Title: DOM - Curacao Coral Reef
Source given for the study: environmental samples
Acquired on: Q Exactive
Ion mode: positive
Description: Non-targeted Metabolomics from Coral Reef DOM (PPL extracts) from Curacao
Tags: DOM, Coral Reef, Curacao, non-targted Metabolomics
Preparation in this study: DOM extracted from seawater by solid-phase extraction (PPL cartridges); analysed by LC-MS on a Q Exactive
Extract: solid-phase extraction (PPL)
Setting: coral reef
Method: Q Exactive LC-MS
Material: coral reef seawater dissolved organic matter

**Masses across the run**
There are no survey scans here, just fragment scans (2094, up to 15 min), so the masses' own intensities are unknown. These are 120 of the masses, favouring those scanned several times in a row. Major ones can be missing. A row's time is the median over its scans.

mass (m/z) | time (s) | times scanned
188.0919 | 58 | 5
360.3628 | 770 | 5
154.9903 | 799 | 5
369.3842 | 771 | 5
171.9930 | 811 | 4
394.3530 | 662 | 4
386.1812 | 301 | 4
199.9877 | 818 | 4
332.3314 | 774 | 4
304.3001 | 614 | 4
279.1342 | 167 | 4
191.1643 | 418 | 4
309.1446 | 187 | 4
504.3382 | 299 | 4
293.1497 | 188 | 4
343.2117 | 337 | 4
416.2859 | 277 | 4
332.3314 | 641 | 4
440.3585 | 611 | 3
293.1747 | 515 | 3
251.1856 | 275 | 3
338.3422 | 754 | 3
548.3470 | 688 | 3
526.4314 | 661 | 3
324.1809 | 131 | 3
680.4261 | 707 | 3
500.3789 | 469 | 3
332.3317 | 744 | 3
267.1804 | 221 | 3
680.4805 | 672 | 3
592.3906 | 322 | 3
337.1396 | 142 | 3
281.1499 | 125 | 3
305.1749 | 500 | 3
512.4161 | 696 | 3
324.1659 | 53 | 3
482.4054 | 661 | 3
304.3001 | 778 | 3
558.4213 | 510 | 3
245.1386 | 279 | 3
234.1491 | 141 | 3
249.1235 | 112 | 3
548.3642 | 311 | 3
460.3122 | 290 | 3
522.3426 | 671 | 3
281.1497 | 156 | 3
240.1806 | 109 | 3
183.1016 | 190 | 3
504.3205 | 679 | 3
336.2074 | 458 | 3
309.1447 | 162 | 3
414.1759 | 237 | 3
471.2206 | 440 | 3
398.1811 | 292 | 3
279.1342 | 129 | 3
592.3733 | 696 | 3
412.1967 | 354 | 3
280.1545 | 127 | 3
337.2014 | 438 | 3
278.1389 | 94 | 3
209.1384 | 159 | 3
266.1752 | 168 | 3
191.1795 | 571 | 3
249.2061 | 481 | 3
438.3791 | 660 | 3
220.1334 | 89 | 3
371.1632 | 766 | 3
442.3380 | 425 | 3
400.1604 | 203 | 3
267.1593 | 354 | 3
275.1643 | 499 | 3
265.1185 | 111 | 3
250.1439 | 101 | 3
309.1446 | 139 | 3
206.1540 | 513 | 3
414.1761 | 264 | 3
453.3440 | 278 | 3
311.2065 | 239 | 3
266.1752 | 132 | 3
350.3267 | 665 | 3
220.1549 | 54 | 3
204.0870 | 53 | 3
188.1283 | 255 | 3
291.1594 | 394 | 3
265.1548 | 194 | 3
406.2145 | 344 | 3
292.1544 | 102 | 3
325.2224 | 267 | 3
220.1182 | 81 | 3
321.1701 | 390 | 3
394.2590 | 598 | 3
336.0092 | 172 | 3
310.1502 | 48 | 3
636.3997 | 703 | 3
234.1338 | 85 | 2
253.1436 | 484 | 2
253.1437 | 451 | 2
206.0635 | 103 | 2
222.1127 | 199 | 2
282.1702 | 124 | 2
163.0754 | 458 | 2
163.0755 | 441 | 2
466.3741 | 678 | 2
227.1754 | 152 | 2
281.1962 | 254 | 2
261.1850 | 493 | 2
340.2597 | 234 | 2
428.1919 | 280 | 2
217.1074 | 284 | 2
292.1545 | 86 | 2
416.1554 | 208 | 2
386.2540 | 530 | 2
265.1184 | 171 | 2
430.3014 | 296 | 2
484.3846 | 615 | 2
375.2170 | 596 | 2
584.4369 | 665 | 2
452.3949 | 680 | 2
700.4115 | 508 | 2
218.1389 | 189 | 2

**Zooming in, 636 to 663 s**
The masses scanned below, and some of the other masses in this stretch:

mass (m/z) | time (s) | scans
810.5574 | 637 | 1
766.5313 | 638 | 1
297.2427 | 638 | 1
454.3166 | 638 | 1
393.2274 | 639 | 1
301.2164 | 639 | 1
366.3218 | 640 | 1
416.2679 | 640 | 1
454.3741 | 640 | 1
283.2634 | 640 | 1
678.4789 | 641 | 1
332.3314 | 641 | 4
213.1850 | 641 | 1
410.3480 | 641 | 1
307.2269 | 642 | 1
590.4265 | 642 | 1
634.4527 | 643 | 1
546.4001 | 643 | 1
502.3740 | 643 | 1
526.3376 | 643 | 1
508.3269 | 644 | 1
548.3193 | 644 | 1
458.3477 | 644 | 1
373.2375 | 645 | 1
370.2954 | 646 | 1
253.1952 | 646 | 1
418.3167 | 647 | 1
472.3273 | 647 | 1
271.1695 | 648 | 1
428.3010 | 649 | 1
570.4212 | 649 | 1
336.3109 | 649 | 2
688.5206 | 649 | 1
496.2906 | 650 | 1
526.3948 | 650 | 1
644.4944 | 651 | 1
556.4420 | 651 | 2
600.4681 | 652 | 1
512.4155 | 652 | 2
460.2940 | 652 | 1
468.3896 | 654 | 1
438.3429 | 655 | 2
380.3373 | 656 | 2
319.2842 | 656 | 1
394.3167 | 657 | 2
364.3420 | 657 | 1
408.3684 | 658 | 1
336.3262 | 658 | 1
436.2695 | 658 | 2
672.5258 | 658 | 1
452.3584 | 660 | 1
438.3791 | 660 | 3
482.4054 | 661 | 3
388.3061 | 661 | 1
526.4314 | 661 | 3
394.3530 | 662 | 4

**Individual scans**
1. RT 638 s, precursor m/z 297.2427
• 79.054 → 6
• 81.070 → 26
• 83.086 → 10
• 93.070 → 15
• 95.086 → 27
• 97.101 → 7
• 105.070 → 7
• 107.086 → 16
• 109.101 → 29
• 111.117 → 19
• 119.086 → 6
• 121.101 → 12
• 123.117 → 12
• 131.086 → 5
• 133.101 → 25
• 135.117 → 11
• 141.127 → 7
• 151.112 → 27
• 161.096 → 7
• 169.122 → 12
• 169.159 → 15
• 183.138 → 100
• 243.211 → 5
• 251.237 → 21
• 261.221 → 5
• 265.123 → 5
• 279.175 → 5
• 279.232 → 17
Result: The ion is C18H33O3+.
Peak formulas, by exact mass: m/z 279.232 C18H31O2+ loss of H2O | m/z 261.221 C18H29O+ loss of 2 H2O | m/z 251.237 C17H31O+ loss of CH2O2 | m/z 243.211 C18H27+ loss of 3 H2O | m/z 183.138 C11H19O2+ | m/z 169.159 C11H21O+ | m/z 169.122 C10H17O2+ | m/z 161.096 C11H13O+ | m/z 151.112 C10H15O+ | m/z 141.127 C9H17O+ | m/z 135.117 C10H15+ | m/z 133.101 C10H13+ | m/z 131.086 C10H11+ | m/z 123.117 C9H15+ | m/z 121.101 C9H13+ | m/z 119.086 C9H11+ | m/z 111.117 C8H15+ | m/z 109.101 C8H13+ | m/z 107.086 C8H11+ | m/z 105.070 C8H9+ | m/z 97.101 C7H13+ | m/z 95.086 C7H11+ | m/z 93.070 C7H9+ | m/z 83.086 C6H11+ | m/z 81.070 C6H9+ | m/z 79.054 C6H7+

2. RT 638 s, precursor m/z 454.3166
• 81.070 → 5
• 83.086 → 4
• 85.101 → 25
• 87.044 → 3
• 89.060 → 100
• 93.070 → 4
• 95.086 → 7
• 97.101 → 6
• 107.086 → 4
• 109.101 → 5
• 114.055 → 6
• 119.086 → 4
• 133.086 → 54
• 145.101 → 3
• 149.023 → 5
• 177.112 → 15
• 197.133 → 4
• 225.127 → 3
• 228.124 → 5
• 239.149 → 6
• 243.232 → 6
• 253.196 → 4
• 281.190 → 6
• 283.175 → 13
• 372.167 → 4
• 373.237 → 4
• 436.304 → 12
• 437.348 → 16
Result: Tentative composition C25H44NO6+.
Peak formulas, by exact mass: m/z 243.232 C15H31O2+ | m/z 239.149 C10H23O6+ | m/z 228.124 C11H18NO4+ | m/z 197.133 C15H17+ | m/z 149.023 C8H5O3+ | m/z 119.086 C9H11+ | m/z 109.101 C8H13+ | m/z 97.101 C7H13+ | m/z 95.086 C7H11+ | m/z 85.101 C6H13+ | m/z 83.086 C6H11+ | m/z 81.070 C6H9+

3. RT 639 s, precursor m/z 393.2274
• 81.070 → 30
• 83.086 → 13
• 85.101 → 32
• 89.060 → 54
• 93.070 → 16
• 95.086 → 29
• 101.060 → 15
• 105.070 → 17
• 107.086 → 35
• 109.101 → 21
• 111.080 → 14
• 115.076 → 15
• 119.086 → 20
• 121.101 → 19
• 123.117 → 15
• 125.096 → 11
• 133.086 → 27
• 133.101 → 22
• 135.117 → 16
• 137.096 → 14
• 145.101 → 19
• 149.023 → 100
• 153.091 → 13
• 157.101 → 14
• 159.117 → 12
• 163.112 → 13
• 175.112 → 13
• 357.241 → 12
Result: The ion is C22H33O6+.
Peak formulas, by exact mass: m/z 175.112 C12H15O+ | m/z 163.112 C11H15O+ | m/z 159.117 C12H15+ | m/z 157.101 C12H13+ | m/z 153.091 C9H13O2+ | m/z 149.023 C8H5O3+ | m/z 145.101 C11H13+ | m/z 137.096 C9H13O+ | m/z 135.117 C10H15+ | m/z 133.101 C10H13+ | m/z 125.096 C8H13O+ | m/z 123.117 C9H15+ | m/z 121.101 C9H13+ | m/z 119.086 C9H11+ | m/z 115.076 C6H11O2+ | m/z 111.080 C7H11O+ | m/z 109.101 C8H13+ | m/z 107.086 C8H11+ | m/z 105.070 C8H9+ | m/z 101.060 C5H9O2+ | m/z 95.086 C7H11+ | m/z 93.070 C7H9+ | m/z 85.101 C6H13+ | m/z 83.086 C6H11+ | m/z 81.070 C6H9+

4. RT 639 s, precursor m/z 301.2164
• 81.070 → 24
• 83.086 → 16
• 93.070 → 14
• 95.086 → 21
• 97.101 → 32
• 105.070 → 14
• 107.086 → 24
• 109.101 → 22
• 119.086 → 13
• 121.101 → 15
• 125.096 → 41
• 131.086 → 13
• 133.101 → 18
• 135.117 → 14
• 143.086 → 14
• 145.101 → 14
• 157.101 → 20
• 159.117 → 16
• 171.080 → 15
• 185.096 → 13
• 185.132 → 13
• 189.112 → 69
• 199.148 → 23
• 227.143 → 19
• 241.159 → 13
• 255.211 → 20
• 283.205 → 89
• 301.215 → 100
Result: The ion is C20H29O2+.
Peak formulas, by exact mass: m/z 301.215 precursor | m/z 283.205 C20H27O+ loss of H2O | m/z 255.211 C19H27+ loss of CH2O2 | m/z 241.159 C17H21O+ loss of C3H8O | m/z 227.143 C16H19O+ loss of C4H10O | m/z 199.148 C15H19+ | m/z 185.132 C14H17+ | m/z 185.096 C13H13O+ | m/z 171.080 C12H11O+ | m/z 159.117 C12H15+ | m/z 157.101 C12H13+ | m/z 145.101 C11H13+ | m/z 143.086 C11H11+ | m/z 135.117 C10H15+ | m/z 133.101 C10H13+ | m/z 131.086 C10H11+ | m/z 125.096 C8H13O+ | m/z 121.101 C9H13+ | m/z 119.086 C9H11+ | m/z 109.101 C8H13+ | m/z 107.086 C8H11+ | m/z 105.070 C8H9+ | m/z 97.101 C7H13+ | m/z 95.086 C7H11+ | m/z 93.070 C7H9+ | m/z 83.086 C6H11+ | m/z 81.070 C6H9+

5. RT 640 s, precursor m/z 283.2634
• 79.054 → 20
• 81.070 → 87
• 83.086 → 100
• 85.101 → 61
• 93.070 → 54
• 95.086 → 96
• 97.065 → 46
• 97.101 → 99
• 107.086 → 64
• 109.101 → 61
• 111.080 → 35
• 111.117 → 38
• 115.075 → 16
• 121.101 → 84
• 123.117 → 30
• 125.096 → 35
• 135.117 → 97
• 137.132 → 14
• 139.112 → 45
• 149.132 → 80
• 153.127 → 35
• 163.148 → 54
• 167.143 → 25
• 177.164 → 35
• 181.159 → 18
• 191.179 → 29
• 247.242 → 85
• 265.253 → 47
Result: The ion is C18H35O2+.
Peak formulas, by exact mass: m/z 265.253 C18H33O+ loss of H2O | m/z 247.242 C18H31+ loss of 2 H2O | m/z 181.159 C12H21O+ | m/z 167.143 C11H19O+ | m/z 153.127 C10H17O+ | m/z 149.132 C11H17+ | m/z 139.112 C9H15O+ | m/z 137.132 C10H17+ | m/z 135.117 C10H15+ | m/z 125.096 C8H13O+ | m/z 123.117 C9H15+ | m/z 121.101 C9H13+ | m/z 115.075 C6H11O2+ | m/z 111.117 C8H15+ | m/z 111.080 C7H11O+ | m/z 109.101 C8H13+ | m/z 107.086 C8H11+ | m/z 97.101 C7H13+ | m/z 97.065 C6H9O+ | m/z 95.086 C7H11+ | m/z 93.070 C7H9+ | m/z 85.101 C6H13+ | m/z 83.086 C6H11+ | m/z 81.070 C6H9+ | m/z 79.054 C6H7+

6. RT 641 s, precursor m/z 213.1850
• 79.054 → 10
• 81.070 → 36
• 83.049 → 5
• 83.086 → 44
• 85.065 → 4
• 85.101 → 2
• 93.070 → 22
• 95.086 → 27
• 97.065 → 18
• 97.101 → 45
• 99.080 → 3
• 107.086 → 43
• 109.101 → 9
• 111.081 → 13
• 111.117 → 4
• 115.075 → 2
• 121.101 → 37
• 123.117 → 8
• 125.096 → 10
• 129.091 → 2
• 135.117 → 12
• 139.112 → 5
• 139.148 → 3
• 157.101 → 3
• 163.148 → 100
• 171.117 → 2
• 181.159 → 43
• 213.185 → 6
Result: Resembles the [M+H-H2O]+ spectrum of 3-hydroxylauric acid (CCCCCCCCCC(O)CC(=O)O, m/z 199.1693); the precursor differs by +CH2. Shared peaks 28, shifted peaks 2. Ion formula C13H25O2+. Most simply one more CH2 (methylated form or homolog), position undetermined.
Peak formulas, by exact mass: m/z 213.185 precursor | m/z 181.159 C12H21O+ loss of CH4O | m/z 163.148 C12H19+ | m/z 139.148 C10H19+ loss of C3H6O2 | m/z 139.112 C9H15O+ loss of C4H10O | m/z 135.117 C10H15+ | m/z 129.091 C7H13O2+ loss of C6H12 | m/z 125.096 C8H13O+ loss of C5H12O | m/z 123.117 C9H15+ loss of C4H10O2 | m/z 115.075 C6H11O2+ loss of C7H14 | m/z 111.117 C8H15+ | m/z 111.081 C7H11O+ | m/z 109.101 C8H13+ | m/z 107.086 C8H11+ | m/z 99.080 C6H11O+ | m/z 97.101 C7H13+ | m/z 97.065 C6H9O+ | m/z 95.086 C7H11+ | m/z 93.070 C7H9+ | m/z 85.101 C6H13+ | m/z 85.065 C5H9O+ | m/z 83.086 C6H11+ | m/z 83.049 C5H7O+ | m/z 81.070 C6H9+ | m/z 79.054 C6H7+

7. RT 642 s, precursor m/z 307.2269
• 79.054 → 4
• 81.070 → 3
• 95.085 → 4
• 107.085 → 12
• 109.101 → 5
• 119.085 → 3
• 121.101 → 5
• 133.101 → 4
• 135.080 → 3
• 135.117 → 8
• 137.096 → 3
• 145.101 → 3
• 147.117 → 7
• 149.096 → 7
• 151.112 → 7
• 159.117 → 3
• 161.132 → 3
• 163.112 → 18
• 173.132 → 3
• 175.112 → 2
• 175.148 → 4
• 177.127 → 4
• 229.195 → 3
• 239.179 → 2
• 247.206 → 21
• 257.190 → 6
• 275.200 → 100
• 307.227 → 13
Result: Likely formula C19H30O3 ([M+H]+, ion C19H31O3+).
Peak formulas, by exact mass: m/z 307.227 precursor | m/z 275.200 C18H27O2+ loss of CH4O | m/z 257.190 C18H25O+ | m/z 247.206 C17H27O+ loss of C2H4O2 | m/z 163.112 C11H15O+ | m/z 151.112 C10H15O+ | m/z 149.096 C10H13O+ | m/z 147.117 C11H15+ | m/z 135.117 C10H15+ | m/z 121.101 C9H13+ | m/z 109.101 C8H13+ | m/z 107.085 C8H11+ | m/z 79.054 C6H7+

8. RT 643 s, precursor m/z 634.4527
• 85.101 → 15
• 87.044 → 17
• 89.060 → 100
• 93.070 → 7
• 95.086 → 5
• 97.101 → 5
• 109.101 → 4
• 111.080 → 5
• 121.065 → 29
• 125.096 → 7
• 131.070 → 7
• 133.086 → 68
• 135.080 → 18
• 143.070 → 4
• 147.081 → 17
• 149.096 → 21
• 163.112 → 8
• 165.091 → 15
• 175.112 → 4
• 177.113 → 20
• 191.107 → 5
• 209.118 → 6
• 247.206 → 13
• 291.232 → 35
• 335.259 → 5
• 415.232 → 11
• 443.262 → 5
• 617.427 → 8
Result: [M+NH4]+ of C33H60O10. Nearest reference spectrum Nonoxynol-9, CCCCCCCCCc1ccc(OCCOCCOCCOCCOCCOCCOCCOCCOCCO)cc1; the fit is partial, so an isomer is as likely.
Peak formulas, by exact mass: m/z 617.427 C33H61O10+ loss of NH3 | m/z 291.232 C19H31O2+ | m/z 247.206 C17H27O+ | m/z 209.118 C12H17O3+ | m/z 191.107 C12H15O2+ | m/z 177.113 C8H17O4+ | m/z 165.091 C10H13O2+ | m/z 163.112 C11H15O+ | m/z 149.096 C10H13O+ | m/z 147.081 C10H11O+ | m/z 135.080 C9H11O+ | m/z 133.086 C6H13O3+ | m/z 131.070 C6H11O3+ | m/z 121.065 C8H9O+ | m/z 93.070 C7H9+ | m/z 89.060 C4H9O2+ | m/z 87.044 C4H7O2+ | m/z 85.101 C6H13+

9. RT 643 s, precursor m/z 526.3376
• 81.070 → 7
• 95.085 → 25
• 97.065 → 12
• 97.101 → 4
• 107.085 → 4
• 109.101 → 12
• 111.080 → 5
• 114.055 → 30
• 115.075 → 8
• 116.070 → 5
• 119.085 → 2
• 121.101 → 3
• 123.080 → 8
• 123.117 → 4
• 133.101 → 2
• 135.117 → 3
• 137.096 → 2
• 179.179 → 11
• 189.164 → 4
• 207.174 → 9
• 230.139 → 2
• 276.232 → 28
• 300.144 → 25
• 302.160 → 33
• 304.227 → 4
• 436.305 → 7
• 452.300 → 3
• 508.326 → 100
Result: [M+H]+ of C28H47NO8; a weak lead is Tumonoic Acid B, CCCCCCCC=C(C)C(O)C(C)C(=O)N1CCCC1C(=O)OC(C(=O)OC(C)C(=O)O)C(C)CC or something close to it. Class: Peptidomimetics.
Ranked candidates for C28H47NO8 [M+H]+: Tumonoic Acid B, CCCCCCCC=C(C)C(O)C(C)C(=O)N1CCCC1C(=O)OC(C(=O)OC(C)C(=O)O)C(C)CC, p=0.29 | other, p=0.71
Peak formulas, by exact mass: m/z 508.326 C28H46NO7+ loss of H2O | m/z 436.305 C25H42NO5+ loss of C3H6O3 | m/z 304.227 C19H30NO2+ | m/z 302.160 C14H24NO6+ | m/z 300.144 C14H22NO6+ | m/z 276.232 C18H30NO+ | m/z 207.174 C14H23O+ | m/z 189.164 C14H21+ | m/z 179.179 C13H23+ | m/z 123.117 C9H15+ | m/z 123.080 C8H11O+ | m/z 116.070 C5H10NO2+ | m/z 115.075 C6H11O2+ | m/z 114.055 C5H8NO2+ | m/z 111.080 C7H11O+ | m/z 109.101 C8H13+ | m/z 97.065 C6H9O+ | m/z 95.085 C7H11+ | m/z 81.070 C6H9+

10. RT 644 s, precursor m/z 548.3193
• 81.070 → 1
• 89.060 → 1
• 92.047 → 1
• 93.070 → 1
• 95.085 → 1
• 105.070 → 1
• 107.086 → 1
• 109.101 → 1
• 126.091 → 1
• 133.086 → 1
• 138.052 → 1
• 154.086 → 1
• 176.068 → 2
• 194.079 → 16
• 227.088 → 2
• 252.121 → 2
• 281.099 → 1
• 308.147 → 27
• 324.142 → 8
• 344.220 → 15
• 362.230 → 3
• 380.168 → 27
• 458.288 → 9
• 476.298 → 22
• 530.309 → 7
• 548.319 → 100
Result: Appears at about the same time as scan 9, and together they fit one molecule, C28H47NO8, as [M+H]+ there and [M+Na]+ here. That would make the ion C28H47NNaO8+.
Ranked candidates for C28H47NO8 [M+Na]+: Tumonoic Acid B, CCCCCCCC=C(C)C(O)C(C)C(=O)N1CCCC1C(=O)OC(C(=O)OC(C)C(=O)O)C(C)CC, p=0.50 | other, p=0.50
Peak formulas, by exact mass: m/z 548.319 precursor | m/z 530.309 C28H45NNaO7+ loss of H2O | m/z 476.298 C25H43NNaO6+ loss of C3H4O2 | m/z 458.288 C25H41NNaO5+ loss of C3H6O3 | m/z 380.168 C17H27NNaO7+ | m/z 362.230 C19H33NNaO4+ | m/z 344.220 C19H31NNaO3+ | m/z 324.142 C14H23NNaO6+ | m/z 308.147 C14H23NNaO5+ | m/z 281.099 C12H18NaO6+ | m/z 252.121 C11H19NNaO4+ | m/z 227.088 C9H16NaO5+ | m/z 194.079 C8H13NNaO3+ | m/z 176.068 C8H11NNaO2+

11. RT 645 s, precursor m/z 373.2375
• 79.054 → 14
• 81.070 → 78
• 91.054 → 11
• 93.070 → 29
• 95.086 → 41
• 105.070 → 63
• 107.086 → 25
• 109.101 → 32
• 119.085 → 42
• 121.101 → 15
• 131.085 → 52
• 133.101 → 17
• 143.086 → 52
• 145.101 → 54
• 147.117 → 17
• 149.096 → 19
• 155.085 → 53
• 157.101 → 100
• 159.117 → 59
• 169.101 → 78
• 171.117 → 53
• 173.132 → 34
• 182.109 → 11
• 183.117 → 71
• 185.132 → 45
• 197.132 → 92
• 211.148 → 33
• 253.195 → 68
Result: The ion is C23H33O4+.
Peak formulas, by exact mass: m/z 253.195 C19H25+ | m/z 211.148 C16H19+ | m/z 197.132 C15H17+ | m/z 185.132 C14H17+ | m/z 183.117 C14H15+ | m/z 182.109 C14H14+• | m/z 173.132 C13H17+ | m/z 171.117 C13H15+ | m/z 169.101 C13H13+ | m/z 159.117 C12H15+ | m/z 157.101 C12H13+ | m/z 155.085 C12H11+ | m/z 149.096 C10H13O+ | m/z 147.117 C11H15+ | m/z 145.101 C11H13+ | m/z 143.086 C11H11+ | m/z 133.101 C10H13+ | m/z 131.085 C10H11+ | m/z 121.101 C9H13+ | m/z 119.085 C9H11+ | m/z 109.101 C8H13+ | m/z 107.086 C8H11+ | m/z 105.070 C8H9+ | m/z 95.086 C7H11+ | m/z 93.070 C7H9+ | m/z 91.054 C7H7+ | m/z 81.070 C6H9+ | m/z 79.054 C6H7+

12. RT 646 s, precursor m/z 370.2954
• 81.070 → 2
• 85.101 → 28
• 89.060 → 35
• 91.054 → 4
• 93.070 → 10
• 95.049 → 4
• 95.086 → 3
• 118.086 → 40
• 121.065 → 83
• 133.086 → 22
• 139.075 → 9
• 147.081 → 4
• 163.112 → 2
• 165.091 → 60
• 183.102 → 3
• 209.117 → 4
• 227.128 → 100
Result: The ion is C21H40NO4+. Class: Phenol ethers.
Peak formulas, by exact mass: m/z 227.128 C12H19O4+ | m/z 165.091 C10H13O2+ | m/z 139.075 C8H11O2+ | m/z 121.065 C8H9O+ | m/z 93.070 C7H9+ | m/z 91.054 C7H7+ | m/z 85.101 C6H13+

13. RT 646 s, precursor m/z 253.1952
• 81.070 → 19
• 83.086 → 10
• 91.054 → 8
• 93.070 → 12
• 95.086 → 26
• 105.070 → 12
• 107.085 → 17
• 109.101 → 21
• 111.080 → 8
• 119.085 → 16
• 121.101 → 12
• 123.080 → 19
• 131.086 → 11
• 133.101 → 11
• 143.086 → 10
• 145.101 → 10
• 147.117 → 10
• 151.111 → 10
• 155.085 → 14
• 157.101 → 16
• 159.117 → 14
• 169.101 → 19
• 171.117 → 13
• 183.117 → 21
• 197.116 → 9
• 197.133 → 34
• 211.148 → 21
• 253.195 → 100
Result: The ion is C19H25+.
Peak formulas, by exact mass: m/z 253.195 precursor | m/z 211.148 C16H19+ loss of C3H6 | m/z 197.133 C15H17+ loss of C4H8 | m/z 183.117 C14H15+ loss of C5H10 | m/z 171.117 C13H15+ loss of C6H10 | m/z 169.101 C13H13+ loss of C6H12 | m/z 159.117 C12H15+ loss of C7H10 | m/z 157.101 C12H13+ loss of C7H12 | m/z 155.085 C12H11+ loss of C7H14 | m/z 147.117 C11H15+ | m/z 145.101 C11H13+ | m/z 143.086 C11H11+ | m/z 133.101 C10H13+ | m/z 131.086 C10H11+ | m/z 121.101 C9H13+ | m/z 119.085 C9H11+ | m/z 109.101 C8H13+ | m/z 107.085 C8H11+ | m/z 105.070 C8H9+ | m/z 95.086 C7H11+ | m/z 93.070 C7H9+ | m/z 91.054 C7H7+ | m/z 83.086 C6H11+ | m/z 81.070 C6H9+

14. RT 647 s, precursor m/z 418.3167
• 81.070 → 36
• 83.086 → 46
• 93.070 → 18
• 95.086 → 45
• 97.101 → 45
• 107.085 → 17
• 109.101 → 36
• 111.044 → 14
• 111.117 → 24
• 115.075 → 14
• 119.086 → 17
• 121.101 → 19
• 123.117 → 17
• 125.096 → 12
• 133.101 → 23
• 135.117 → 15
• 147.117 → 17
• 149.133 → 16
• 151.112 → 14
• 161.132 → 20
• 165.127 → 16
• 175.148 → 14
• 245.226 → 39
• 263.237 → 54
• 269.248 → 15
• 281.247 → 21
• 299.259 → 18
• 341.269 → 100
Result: Likely formula C22H40O6 ([M+NH4]+, ion C22H44NO6+). Class: Fatty Acyls.
Peak formulas, by exact mass: m/z 341.269 C20H37O4+ loss of C2H7NO2 | m/z 299.259 C18H35O3+ | m/z 281.247 C18H33O2+ | m/z 269.248 C17H33O2+ | m/z 175.148 C13H19+ | m/z 165.127 C11H17O+ | m/z 161.132 C12H17+ | m/z 151.112 C10H15O+ | m/z 149.133 C11H17+ | m/z 147.117 C11H15+ | m/z 135.117 C10H15+ | m/z 133.101 C10H13+ | m/z 125.096 C8H13O+ | m/z 123.117 C9H15+ | m/z 121.101 C9H13+ | m/z 119.086 C9H11+ | m/z 115.075 C6H11O2+ | m/z 111.117 C8H15+ | m/z 111.044 C6H7O2+ | m/z 109.101 C8H13+ | m/z 107.085 C8H11+ | m/z 97.101 C7H13+ | m/z 95.086 C7H11+ | m/z 93.070 C7H9+ | m/z 83.086 C6H11+ | m/z 81.070 C6H9+

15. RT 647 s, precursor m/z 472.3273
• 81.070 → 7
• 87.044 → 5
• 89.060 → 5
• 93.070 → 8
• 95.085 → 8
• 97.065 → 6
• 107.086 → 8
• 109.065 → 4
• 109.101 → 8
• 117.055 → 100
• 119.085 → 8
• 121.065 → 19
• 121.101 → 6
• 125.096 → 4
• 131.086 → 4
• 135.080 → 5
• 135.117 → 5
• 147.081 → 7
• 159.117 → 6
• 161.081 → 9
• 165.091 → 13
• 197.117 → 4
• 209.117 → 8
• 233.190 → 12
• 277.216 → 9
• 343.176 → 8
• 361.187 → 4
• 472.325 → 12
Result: Likely formula C25H42O7 ([M+NH4]+, ion C25H46NO7+).
Peak formulas, by exact mass: m/z 472.325 precursor | m/z 277.216 C18H29O2+ | m/z 233.190 C16H25O+ | m/z 209.117 C12H17O3+ | m/z 197.117 C11H17O3+ | m/z 165.091 C10H13O2+ | m/z 161.081 C7H13O4+ | m/z 159.117 C12H15+ | m/z 147.081 C10H11O+ | m/z 135.117 C10H15+ | m/z 135.080 C9H11O+ | m/z 131.086 C10H11+ | m/z 125.096 C8H13O+ | m/z 121.101 C9H13+ | m/z 121.065 C8H9O+ | m/z 119.085 C9H11+ | m/z 117.055 C5H9O3+ | m/z 109.101 C8H13+ | m/z 109.065 C7H9O+ | m/z 107.086 C8H11+ | m/z 97.065 C6H9O+ | m/z 95.085 C7H11+ | m/z 93.070 C7H9+ | m/z 87.044 C4H7O2+ | m/z 81.070 C6H9+

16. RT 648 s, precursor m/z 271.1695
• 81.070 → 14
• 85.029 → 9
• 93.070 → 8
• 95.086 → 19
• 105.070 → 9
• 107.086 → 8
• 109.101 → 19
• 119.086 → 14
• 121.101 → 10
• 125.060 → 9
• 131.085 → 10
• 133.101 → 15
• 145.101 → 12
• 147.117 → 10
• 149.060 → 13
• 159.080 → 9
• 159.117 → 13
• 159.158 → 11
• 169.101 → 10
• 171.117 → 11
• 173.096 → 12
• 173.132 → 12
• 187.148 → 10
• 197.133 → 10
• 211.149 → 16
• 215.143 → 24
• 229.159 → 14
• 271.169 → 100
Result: The ion is C18H23O2+.
Peak formulas, by exact mass: m/z 271.169 precursor | m/z 229.159 C16H21O+ loss of C2H2O | m/z 215.143 C15H19O+ loss of C3H4O | m/z 211.149 C16H19+ loss of C2H4O2 | m/z 197.133 C15H17+ loss of C3H6O2 | m/z 187.148 C14H19+ loss of C4H4O2 | m/z 173.132 C13H17+ loss of C5H6O2 | m/z 173.096 C12H13O+ loss of C6H10O | m/z 171.117 C13H15+ | m/z 169.101 C13H13+ | m/z 159.117 C12H15+ | m/z 159.080 C11H11O+ | m/z 149.060 C9H9O2+ | m/z 147.117 C11H15+ | m/z 145.101 C11H13+ | m/z 133.101 C10H13+ | m/z 131.085 C10H11+ | m/z 125.060 C7H9O2+ | m/z 121.101 C9H13+ | m/z 119.086 C9H11+ | m/z 109.101 C8H13+ | m/z 107.086 C8H11+ | m/z 105.070 C8H9+ | m/z 95.086 C7H11+ | m/z 93.070 C7H9+ | m/z 85.029 C4H5O2+ | m/z 81.070 C6H9+

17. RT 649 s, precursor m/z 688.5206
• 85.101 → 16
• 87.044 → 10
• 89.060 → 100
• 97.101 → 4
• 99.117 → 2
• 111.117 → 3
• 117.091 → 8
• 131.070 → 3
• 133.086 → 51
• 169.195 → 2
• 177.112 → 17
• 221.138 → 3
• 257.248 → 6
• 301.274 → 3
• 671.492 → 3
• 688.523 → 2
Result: Level 3: related to the [M+NH4]+ ion of Polidocanol, CCCCCCCCCCCCOCCOCCOCCOCCOCCOCCOCCOCCOCCO, with +C4H8O2 (+88.0524 Da). 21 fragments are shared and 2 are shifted. Ion C34H74NO12+, neutral C34H70O12. Treat the relationship as a lead only.
Peak formulas, by exact mass: m/z 688.523 precursor | m/z 671.492 C34H71O12+ loss of NH3 | m/z 301.274 C18H37O3+ | m/z 257.248 C16H33O2+ | m/z 221.138 C10H21O5+ | m/z 177.112 C8H17O4+ | m/z 169.195 C12H25+ | m/z 133.086 C6H13O3+ | m/z 131.070 C6H11O3+ | m/z 117.091 C6H13O2+ | m/z 111.117 C8H15+ | m/z 99.117 C7H15+ | m/z 97.101 C7H13+ | m/z 89.060 C4H9O2+ | m/z 87.044 C4H7O2+ | m/z 85.101 C6H13+

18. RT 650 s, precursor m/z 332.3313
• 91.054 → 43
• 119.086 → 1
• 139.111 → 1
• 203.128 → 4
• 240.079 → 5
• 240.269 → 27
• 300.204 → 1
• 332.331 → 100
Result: [M]+ of C23H42N: Benzyl-dimethyl-tetradecylammonium, CCCCCCCCCCCCCC[N+](C)(C)Cc1ccccc1, or an isomer much like it. Class: Benzene and substituted derivatives.
Ranked candidates for C23H42N [M]+: Benzyl-dimethyl-tetradecylammonium, CCCCCCCCCCCCCC[N+](C)(C)Cc1ccccc1, p=0.48 | other, p=0.52
Peak formulas, by exact mass: m/z 332.331 precursor | m/z 240.269 C16H34N+ loss of C7H8 | m/z 91.054 C7H7+

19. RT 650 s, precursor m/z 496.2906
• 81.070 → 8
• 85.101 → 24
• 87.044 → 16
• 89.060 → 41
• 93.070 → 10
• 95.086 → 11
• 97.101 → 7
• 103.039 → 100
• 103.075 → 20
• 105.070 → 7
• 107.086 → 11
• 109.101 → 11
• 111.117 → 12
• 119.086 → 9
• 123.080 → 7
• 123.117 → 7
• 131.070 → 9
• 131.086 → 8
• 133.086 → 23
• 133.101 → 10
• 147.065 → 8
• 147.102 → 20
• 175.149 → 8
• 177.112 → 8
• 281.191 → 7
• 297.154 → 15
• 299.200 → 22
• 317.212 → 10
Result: Likely formula C26H38O8 ([M+NH4]+, ion C26H42NO8+).
Peak formulas, by exact mass: m/z 317.212 C20H29O3+ | m/z 299.200 C20H27O2+ | m/z 297.154 C12H25O8+ | m/z 177.112 C8H17O4+ | m/z 175.149 C13H19+ | m/z 147.102 C7H15O3+ | m/z 147.065 C6H11O4+ | m/z 133.101 C10H13+ | m/z 133.086 C6H13O3+ | m/z 131.086 C10H11+ | m/z 131.070 C6H11O3+ | m/z 123.117 C9H15+ | m/z 123.080 C8H11O+ | m/z 119.086 C9H11+ | m/z 111.117 C8H15+ | m/z 109.101 C8H13+ | m/z 107.086 C8H11+ | m/z 105.070 C8H9+ | m/z 103.075 C5H11O2+ | m/z 103.039 C4H7O3+ | m/z 97.101 C7H13+ | m/z 95.086 C7H11+ | m/z 93.070 C7H9+ | m/z 89.060 C4H9O2+ | m/z 87.044 C4H7O2+ | m/z 85.101 C6H13+ | m/z 81.070 C6H9+

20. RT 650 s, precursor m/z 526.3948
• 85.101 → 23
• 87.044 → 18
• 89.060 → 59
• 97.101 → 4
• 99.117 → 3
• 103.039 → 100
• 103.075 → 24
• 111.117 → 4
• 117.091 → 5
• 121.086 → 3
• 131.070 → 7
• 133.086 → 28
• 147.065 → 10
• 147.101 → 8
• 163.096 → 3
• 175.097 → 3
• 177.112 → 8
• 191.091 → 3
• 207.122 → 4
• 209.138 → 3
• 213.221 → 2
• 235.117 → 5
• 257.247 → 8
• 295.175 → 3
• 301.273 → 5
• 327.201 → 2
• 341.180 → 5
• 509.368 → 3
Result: Likely formula C26H52O9 ([M+NH4]+, ion C26H56NO9+).
Ranked candidates for C26H52O9 [M+NH4]+: CCCCCCCCCCCCOCCOCCOCCOCCOCCOCCOCC(=O)O, p=0.18 | other, p=0.82
Peak formulas, by exact mass: m/z 341.180 C14H29O9+ | m/z 301.273 C18H37O3+ | m/z 257.247 C16H33O2+ | m/z 235.117 C10H19O6+ | m/z 207.122 C9H19O5+ | m/z 177.112 C8H17O4+ | m/z 147.101 C7H15O3+ | m/z 147.065 C6H11O4+ | m/z 133.086 C6H13O3+ | m/z 131.070 C6H11O3+ | m/z 117.091 C6H13O2+ | m/z 103.075 C5H11O2+ | m/z 103.039 C4H7O3+ | m/z 97.101 C7H13+ | m/z 89.060 C4H9O2+ | m/z 87.044 C4H7O2+ | m/z 85.101 C6H13+

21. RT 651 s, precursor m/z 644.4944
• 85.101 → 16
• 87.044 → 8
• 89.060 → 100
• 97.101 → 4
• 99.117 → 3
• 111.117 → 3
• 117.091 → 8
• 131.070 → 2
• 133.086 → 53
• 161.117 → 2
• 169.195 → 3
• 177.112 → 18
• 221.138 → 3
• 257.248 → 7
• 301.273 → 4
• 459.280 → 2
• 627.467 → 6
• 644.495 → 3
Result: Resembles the [M+NH4]+ spectrum of Polidocanol (CCCCCCCCCCCCOCCOCCOCCOCCOCCOCCOCCOCCOCCO, m/z 600.4681); the precursor differs by +C2H4O. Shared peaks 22, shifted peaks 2. Ion C32H70NO11+, neutral C32H66O11. The formula is firmer than the structure.
Peak formulas, by exact mass: m/z 644.495 precursor | m/z 627.467 C32H67O11+ loss of NH3 | m/z 459.280 C20H43O11+ | m/z 301.273 C18H37O3+ | m/z 257.248 C16H33O2+ | m/z 221.138 C10H21O5+ | m/z 177.112 C8H17O4+ | m/z 169.195 C12H25+ | m/z 161.117 C8H17O3+ | m/z 133.086 C6H13O3+ | m/z 131.070 C6H11O3+ | m/z 117.091 C6H13O2+ | m/z 111.117 C8H15+ | m/z 99.117 C7H15+ | m/z 97.101 C7H13+ | m/z 89.060 C4H9O2+ | m/z 87.044 C4H7O2+ | m/z 85.101 C6H13+

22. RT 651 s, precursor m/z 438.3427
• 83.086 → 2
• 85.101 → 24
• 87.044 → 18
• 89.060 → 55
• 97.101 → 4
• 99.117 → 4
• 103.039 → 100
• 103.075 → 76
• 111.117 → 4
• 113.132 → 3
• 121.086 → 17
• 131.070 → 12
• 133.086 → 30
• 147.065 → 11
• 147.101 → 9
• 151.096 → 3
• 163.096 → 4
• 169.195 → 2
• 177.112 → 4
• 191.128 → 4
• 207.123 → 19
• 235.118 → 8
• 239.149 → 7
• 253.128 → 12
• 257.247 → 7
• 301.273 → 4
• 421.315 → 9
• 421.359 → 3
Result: Likely formula C22H44O7 ([M+NH4]+, ion C22H48NO7+).
Ranked candidates for C22H44O7 [M+NH4]+: 3,6,9,12,15-Pentaoxaheptacosanoicacid, CCCCCCCCCCCCOCCOCCOCCOCCOCC(=O)O, p=0.49 | other, p=0.51
Peak formulas, by exact mass: m/z 421.315 C22H45O7+ loss of NH3 | m/z 257.247 C16H33O2+ | m/z 253.128 C10H21O7+ | m/z 239.149 C10H23O6+ | m/z 235.118 C10H19O6+ | m/z 207.123 C9H19O5+ | m/z 147.101 C7H15O3+ | m/z 147.065 C6H11O4+ | m/z 133.086 C6H13O3+ | m/z 131.070 C6H11O3+ | m/z 121.086 C5H13O3+ | m/z 103.075 C5H11O2+ | m/z 103.039 C4H7O3+ | m/z 99.117 C7H15+ | m/z 97.101 C7H13+ | m/z 89.060 C4H9O2+ | m/z 87.044 C4H7O2+ | m/z 85.101 C6H13+

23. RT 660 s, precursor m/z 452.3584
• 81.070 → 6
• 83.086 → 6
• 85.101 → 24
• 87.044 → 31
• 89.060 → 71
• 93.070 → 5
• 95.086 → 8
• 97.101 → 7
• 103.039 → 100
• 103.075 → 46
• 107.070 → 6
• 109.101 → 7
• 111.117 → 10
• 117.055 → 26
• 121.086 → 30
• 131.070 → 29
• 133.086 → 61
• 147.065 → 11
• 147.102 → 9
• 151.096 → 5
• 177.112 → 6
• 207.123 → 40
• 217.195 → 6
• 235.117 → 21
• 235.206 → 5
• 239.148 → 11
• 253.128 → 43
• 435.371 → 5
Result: Likely formula C23H46O7 ([M+NH4]+, ion C23H50NO7+). Class: Carboxylic acids and derivatives.
Peak formulas, by exact mass: m/z 253.128 C10H21O7+ | m/z 239.148 C10H23O6+ | m/z 235.206 C16H27O+ | m/z 235.117 C10H19O6+ | m/z 217.195 C16H25+ | m/z 207.123 C9H19O5+ | m/z 177.112 C8H17O4+ | m/z 151.096 C6H15O4+ | m/z 147.102 C7H15O3+ | m/z 147.065 C6H11O4+ | m/z 133.086 C6H13O3+ | m/z 131.070 C6H11O3+ | m/z 121.086 C5H13O3+ | m/z 117.055 C5H9O3+ | m/z 111.117 C8H15+ | m/z 109.101 C8H13+ | m/z 107.070 C4H11O3+ | m/z 103.075 C5H11O2+ | m/z 103.039 C4H7O3+ | m/z 97.101 C7H13+ | m/z 95.086 C7H11+ | m/z 93.070 C7H9+ | m/z 89.060 C4H9O2+ | m/z 87.044 C4H7O2+ | m/z 85.101 C6H13+ | m/z 83.086 C6H11+ | m/z 81.070 C6H9+

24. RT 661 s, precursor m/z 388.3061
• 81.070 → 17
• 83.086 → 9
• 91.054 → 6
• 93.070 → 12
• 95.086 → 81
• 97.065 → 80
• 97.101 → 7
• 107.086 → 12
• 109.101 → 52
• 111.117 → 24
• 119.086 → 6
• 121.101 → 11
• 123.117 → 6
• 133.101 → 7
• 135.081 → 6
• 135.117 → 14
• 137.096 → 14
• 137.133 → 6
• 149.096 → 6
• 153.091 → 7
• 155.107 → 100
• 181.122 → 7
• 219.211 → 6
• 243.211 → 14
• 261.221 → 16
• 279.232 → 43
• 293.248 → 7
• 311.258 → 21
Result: The ion is C21H42NO5+.
Peak formulas, by exact mass: m/z 311.258 C19H35O3+ loss of C2H7NO2 | m/z 293.248 C19H33O2+ | m/z 279.232 C18H31O2+ | m/z 261.221 C18H29O+ | m/z 243.211 C18H27+ | m/z 181.122 C11H17O2+ | m/z 155.107 C9H15O2+ | m/z 153.091 C9H13O2+ | m/z 149.096 C10H13O+ | m/z 137.133 C10H17+ | m/z 137.096 C9H13O+ | m/z 135.117 C10H15+ | m/z 135.081 C9H11O+ | m/z 133.101 C10H13+ | m/z 123.117 C9H15+ | m/z 121.101 C9H13+ | m/z 119.086 C9H11+ | m/z 111.117 C8H15+ | m/z 109.101 C8H13+ | m/z 107.086 C8H11+ | m/z 97.101 C7H13+ | m/z 97.065 C6H9O+ | m/z 95.086 C7H11+ | m/z 93.070 C7H9+ | m/z 91.054 C7H7+ | m/z 83.086 C6H11+ | m/z 81.070 C6H9+

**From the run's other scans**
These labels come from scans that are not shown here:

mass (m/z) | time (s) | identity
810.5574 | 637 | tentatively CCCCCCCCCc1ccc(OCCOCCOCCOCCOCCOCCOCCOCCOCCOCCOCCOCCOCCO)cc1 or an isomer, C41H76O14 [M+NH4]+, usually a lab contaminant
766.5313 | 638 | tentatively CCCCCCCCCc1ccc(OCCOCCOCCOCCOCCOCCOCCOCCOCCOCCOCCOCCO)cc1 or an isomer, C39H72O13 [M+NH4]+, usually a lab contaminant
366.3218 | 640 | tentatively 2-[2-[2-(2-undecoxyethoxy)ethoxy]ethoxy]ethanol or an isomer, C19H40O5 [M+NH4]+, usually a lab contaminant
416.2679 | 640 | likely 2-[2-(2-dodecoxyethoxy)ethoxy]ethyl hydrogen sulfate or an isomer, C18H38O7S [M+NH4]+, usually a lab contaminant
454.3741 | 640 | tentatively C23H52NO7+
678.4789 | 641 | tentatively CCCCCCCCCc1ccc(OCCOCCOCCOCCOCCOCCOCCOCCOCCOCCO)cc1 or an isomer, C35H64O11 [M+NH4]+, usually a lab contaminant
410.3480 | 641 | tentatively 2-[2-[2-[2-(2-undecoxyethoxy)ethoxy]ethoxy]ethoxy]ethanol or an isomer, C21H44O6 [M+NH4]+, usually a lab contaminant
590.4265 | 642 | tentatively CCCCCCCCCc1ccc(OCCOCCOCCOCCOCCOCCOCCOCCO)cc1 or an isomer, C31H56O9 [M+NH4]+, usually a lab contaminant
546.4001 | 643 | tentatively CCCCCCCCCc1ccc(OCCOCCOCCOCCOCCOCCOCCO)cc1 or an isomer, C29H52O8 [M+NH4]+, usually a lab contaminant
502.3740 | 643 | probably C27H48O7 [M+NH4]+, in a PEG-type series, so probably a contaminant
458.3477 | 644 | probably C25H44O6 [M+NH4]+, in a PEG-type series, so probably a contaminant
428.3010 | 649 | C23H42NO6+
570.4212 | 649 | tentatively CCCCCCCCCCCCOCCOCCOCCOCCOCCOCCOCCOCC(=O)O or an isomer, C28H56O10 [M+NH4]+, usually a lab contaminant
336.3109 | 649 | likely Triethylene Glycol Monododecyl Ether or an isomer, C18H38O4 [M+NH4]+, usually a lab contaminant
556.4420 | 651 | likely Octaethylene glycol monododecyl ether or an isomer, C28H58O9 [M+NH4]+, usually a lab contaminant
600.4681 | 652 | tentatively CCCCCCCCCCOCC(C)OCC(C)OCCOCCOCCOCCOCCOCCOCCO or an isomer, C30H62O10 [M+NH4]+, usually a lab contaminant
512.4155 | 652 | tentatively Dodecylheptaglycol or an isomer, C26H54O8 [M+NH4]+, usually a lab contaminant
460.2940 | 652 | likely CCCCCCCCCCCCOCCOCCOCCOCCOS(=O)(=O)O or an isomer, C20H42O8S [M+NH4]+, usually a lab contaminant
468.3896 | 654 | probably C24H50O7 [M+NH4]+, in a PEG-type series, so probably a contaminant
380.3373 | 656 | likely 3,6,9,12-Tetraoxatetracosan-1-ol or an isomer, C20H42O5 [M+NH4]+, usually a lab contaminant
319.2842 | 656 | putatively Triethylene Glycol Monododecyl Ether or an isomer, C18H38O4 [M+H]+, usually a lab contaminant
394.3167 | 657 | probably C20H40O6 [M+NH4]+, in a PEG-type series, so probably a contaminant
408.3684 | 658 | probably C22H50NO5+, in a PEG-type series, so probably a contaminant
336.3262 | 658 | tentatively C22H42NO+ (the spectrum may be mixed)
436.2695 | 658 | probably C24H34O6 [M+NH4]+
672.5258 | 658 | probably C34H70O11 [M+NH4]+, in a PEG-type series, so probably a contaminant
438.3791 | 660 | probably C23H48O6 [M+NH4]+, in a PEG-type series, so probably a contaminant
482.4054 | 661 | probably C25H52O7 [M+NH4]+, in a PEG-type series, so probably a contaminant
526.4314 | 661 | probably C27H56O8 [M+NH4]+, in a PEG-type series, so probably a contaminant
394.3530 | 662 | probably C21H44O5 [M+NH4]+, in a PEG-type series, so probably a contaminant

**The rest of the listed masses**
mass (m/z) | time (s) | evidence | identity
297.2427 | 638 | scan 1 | C18H33O3+
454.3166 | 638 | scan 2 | tentatively C25H44NO6+
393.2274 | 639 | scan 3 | C22H33O6+
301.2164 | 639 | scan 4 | C20H29O2+
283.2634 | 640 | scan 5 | C18H35O2+
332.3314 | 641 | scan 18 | Benzyl-dimethyl-tetradecylammonium or an isomer, C23H42N [M]+, usually a lab contaminant
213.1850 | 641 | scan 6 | C13H25O2+
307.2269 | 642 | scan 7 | probably C19H30O3 [M+H]+
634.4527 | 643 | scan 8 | tentatively Nonoxynol-9 or an isomer, C33H60O10 [M+NH4]+, usually a lab contaminant
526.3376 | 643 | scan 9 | tentatively Tumonoic Acid B or an isomer, C28H47NO8 [M+H]+
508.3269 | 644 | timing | probably [M+H-H2O]+ of the molecule that gives 526.3376 (tentatively Tumonoic Acid B or an isomer)
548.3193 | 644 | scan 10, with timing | probably [M+Na]+ of the molecule that gives 526.3376 (tentatively Tumonoic Acid B or an isomer)
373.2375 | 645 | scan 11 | C23H33O4+
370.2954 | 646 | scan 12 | C21H40NO4+, in a PEG-type series, so probably a contaminant
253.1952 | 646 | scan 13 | C19H25+
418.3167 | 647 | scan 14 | probably C22H40O6 [M+NH4]+
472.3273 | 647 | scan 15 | probably C25H42O7 [M+NH4]+
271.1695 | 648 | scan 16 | C18H23O2+
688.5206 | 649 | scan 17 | probably C34H70O12 [M+NH4]+, in a PEG-type series, so probably a contaminant
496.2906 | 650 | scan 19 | probably C26H38O8 [M+NH4]+
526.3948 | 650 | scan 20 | probably C26H52O9 [M+NH4]+, in a PEG-type series, so probably a contaminant
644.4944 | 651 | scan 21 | probably C32H66O11 [M+NH4]+, in a PEG-type series, so probably a contaminant
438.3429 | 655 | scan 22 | probably C22H44O7 [M+NH4]+, in a PEG-type series, so probably a contaminant
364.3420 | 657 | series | likely an ethoxylated polymer, in a series with steps of C2H4O
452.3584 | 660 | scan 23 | probably C23H46O7 [M+NH4]+, in a PEG-type series, so probably a contaminant
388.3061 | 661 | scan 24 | C21H42NO5+

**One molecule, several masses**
- At 643 s, 3 masses probably come from one molecule, tentatively Tumonoic Acid B or an isomer (C28H47NO8): 526.3376 [M+H]+, 548.3193 [M+Na]+ and 508.3269 [M+H-H2O]+.